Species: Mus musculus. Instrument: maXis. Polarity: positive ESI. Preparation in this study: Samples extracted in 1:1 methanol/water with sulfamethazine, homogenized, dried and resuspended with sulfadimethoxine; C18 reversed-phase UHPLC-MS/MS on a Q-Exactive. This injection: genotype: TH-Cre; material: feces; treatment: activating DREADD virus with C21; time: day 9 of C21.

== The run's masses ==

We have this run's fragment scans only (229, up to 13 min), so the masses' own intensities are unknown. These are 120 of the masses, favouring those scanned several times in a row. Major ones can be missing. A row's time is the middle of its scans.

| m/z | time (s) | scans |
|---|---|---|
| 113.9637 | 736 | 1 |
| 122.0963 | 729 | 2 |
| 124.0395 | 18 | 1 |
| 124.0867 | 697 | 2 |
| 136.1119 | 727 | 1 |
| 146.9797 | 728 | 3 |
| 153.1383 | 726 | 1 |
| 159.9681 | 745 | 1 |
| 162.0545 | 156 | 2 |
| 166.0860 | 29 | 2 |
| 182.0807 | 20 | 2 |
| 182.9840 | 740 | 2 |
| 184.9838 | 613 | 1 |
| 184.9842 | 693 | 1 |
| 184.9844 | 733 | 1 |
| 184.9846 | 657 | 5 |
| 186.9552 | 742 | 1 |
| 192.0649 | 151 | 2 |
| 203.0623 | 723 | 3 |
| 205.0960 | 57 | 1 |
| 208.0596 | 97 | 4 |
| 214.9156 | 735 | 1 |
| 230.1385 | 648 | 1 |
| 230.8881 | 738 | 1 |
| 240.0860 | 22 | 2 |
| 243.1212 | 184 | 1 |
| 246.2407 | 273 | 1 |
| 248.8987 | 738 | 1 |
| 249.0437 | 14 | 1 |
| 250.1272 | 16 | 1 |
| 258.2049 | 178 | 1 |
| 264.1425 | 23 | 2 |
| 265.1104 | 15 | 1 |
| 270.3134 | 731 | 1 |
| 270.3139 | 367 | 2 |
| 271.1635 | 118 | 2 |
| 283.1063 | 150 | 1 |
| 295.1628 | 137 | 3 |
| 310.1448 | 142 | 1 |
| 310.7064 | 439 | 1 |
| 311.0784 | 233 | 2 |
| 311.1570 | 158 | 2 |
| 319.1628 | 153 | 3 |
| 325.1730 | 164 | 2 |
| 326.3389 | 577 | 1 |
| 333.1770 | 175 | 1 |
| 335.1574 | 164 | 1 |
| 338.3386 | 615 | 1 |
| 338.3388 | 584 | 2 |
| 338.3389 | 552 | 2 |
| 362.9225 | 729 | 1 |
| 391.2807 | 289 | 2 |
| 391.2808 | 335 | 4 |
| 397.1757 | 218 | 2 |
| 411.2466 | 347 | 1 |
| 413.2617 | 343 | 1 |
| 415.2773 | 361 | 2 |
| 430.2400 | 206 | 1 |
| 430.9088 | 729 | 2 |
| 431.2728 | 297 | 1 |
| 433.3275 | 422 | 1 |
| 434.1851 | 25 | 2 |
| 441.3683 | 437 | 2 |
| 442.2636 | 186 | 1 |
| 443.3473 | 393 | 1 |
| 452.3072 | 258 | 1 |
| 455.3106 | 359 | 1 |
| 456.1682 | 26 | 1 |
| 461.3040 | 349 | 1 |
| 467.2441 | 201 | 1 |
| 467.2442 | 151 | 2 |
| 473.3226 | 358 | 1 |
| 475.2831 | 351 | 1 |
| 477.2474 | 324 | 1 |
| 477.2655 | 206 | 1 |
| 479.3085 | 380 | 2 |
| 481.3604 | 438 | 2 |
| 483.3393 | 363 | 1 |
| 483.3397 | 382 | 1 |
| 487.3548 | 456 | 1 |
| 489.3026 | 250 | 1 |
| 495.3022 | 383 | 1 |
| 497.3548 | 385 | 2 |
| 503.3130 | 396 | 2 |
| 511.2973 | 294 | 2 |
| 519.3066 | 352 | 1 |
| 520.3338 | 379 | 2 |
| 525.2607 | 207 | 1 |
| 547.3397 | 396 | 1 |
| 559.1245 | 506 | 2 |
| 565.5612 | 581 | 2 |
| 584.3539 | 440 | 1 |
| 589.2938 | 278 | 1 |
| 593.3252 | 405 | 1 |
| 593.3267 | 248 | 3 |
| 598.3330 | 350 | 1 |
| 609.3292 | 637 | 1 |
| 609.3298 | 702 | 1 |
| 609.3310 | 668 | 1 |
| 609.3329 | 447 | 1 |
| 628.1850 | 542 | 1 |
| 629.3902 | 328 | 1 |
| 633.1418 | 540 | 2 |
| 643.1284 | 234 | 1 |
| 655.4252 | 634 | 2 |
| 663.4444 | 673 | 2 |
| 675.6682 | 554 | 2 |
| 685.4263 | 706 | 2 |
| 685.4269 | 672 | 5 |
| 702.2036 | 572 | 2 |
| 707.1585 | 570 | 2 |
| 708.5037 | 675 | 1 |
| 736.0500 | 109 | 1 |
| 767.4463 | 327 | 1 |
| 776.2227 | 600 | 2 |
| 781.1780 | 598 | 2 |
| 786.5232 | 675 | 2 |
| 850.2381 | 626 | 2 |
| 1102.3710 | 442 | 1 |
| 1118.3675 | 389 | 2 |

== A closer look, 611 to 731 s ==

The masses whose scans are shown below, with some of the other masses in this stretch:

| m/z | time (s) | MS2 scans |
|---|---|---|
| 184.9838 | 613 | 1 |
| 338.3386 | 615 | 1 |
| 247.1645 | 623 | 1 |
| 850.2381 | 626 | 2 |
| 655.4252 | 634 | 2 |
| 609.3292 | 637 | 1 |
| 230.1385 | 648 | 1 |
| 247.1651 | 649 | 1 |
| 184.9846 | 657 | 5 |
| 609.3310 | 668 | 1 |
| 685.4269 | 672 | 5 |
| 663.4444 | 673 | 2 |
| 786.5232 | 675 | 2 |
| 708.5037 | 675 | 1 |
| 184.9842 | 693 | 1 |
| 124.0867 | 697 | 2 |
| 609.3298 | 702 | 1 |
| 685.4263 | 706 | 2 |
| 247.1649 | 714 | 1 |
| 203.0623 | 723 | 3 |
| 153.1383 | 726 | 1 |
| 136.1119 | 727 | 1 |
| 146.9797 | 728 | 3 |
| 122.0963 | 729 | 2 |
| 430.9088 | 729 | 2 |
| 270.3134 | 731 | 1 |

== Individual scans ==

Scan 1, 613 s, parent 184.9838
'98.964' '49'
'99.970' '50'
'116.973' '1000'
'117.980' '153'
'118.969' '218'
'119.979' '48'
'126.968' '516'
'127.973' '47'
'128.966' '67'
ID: Likely inorganic or metal-containing ion.

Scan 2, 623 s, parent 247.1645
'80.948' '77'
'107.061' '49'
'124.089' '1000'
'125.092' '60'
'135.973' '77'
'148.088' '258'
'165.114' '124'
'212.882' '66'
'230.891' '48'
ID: Tentative composition C12H19N6+.
Fragment ions:
107.061: C6H7N2+
124.089: C6H10N3+
148.088: C8H10N3+
165.114: C8H13N4+

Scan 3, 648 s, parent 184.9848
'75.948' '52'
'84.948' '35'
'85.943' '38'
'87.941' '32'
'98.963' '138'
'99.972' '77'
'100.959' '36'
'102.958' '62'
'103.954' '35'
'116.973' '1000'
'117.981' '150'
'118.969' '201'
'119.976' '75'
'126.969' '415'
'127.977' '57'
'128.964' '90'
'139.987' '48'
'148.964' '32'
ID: Likely inorganic or metal-containing ion.

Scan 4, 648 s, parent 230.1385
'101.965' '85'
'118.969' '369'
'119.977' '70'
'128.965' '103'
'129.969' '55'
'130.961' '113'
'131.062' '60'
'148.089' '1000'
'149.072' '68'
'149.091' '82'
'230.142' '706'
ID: Tentative composition C12H16N5+.
Fragment ions:
131.062: C8H7N2+
148.089: C8H10N3+
230.142: C12H16N5+ (precursor)

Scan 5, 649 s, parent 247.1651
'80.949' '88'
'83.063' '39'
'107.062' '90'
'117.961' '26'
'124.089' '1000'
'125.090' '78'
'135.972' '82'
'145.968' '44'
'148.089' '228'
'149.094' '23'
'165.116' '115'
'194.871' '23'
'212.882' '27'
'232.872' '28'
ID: Tentative composition C12H19N6+.
Fragment ions:
107.062: C6H7N2+
124.089: C6H10N3+
148.089: C8H10N3+
165.116: C8H13N4+

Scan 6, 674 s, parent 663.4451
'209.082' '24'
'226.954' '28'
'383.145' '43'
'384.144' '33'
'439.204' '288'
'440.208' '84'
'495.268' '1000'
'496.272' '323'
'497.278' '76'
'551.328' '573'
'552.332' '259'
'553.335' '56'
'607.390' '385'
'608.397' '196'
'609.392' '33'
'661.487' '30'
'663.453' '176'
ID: Tentative composition C42H64O4P+. A better scan would help confirm this.

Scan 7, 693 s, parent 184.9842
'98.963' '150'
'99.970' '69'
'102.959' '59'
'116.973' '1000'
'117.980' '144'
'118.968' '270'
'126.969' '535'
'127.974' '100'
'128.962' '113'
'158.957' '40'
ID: Likely inorganic or metal-containing ion.

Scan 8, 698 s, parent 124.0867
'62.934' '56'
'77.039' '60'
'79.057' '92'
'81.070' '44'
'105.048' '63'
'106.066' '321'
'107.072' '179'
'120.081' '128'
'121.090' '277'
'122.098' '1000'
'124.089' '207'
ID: Tentative composition C6H10N3+. This spectrum alone may not be enough to confirm it. Much of the strong signal is not assigned to this ion.

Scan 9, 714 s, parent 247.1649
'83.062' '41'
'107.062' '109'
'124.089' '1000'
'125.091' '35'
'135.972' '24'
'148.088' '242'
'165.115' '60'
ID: Tentative composition C12H19N6+.
Fragment ions:
83.062: C4H7N2+
107.062: C6H7N2+
124.089: C6H10N3+
148.088: C8H10N3+
165.115: C8H13N4+

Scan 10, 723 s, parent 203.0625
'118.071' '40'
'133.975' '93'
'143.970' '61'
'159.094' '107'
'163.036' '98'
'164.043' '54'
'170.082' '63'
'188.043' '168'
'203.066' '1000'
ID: Composition C11H11N2S+; not identified further. A better scan would help confirm this.

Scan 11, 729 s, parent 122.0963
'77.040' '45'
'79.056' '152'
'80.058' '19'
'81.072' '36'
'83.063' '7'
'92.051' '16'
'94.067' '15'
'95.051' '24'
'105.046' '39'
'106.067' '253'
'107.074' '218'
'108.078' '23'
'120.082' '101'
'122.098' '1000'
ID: Ion C8H12N+, likely [M+H]+ of C8H11N; structure open.
Fragment ions:
77.040: C6H5+
81.072: C6H9+
92.051: C6H6N+
94.067: C6H8N+
106.067: C7H8N+
107.074: C7H9N+•
122.098: C8H12N+ (precursor)
Chance of each structure for C8H11N [M+H]+:
2,4,6-Trimethylpyridine, Cc1cc(C)nc(C)c1, p=0.38
2,3,6-trimethylpyridine, Cc1ccc(C)c(C)n1, p=0.04
not listed, p=0.58

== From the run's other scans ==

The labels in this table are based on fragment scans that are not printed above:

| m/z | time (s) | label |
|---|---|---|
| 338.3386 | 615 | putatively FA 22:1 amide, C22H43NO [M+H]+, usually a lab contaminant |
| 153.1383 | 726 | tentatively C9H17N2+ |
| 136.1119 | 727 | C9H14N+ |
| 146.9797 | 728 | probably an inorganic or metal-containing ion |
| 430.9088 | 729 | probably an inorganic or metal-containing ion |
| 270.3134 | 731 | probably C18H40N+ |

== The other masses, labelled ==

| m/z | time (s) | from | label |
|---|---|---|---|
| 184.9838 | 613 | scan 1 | probably an inorganic or metal-containing ion |
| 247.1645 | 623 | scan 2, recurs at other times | tentatively C12H19N6+ (perhaps background, or a peak's tail) |
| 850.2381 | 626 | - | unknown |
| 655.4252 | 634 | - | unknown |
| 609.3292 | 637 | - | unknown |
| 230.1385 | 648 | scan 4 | tentatively C12H16N5+ |
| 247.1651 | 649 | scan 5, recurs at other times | tentatively C12H19N6+ (perhaps background, or a peak's tail) |
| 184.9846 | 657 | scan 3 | probably an inorganic or metal-containing ion |
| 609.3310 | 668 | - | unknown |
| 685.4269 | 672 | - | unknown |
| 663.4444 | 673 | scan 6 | tentatively C42H64O4P+ |
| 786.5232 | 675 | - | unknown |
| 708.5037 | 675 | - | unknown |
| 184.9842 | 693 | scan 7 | probably an inorganic or metal-containing ion |
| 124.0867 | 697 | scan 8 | tentatively C6H10N3+ (the spectrum may be mixed) |
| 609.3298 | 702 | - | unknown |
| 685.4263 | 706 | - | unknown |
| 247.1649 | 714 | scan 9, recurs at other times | tentatively C12H19N6+ (perhaps background, or a peak's tail) |
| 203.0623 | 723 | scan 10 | probably C11H11N2S+ |
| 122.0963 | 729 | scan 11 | probably C8H11N [M+H]+ |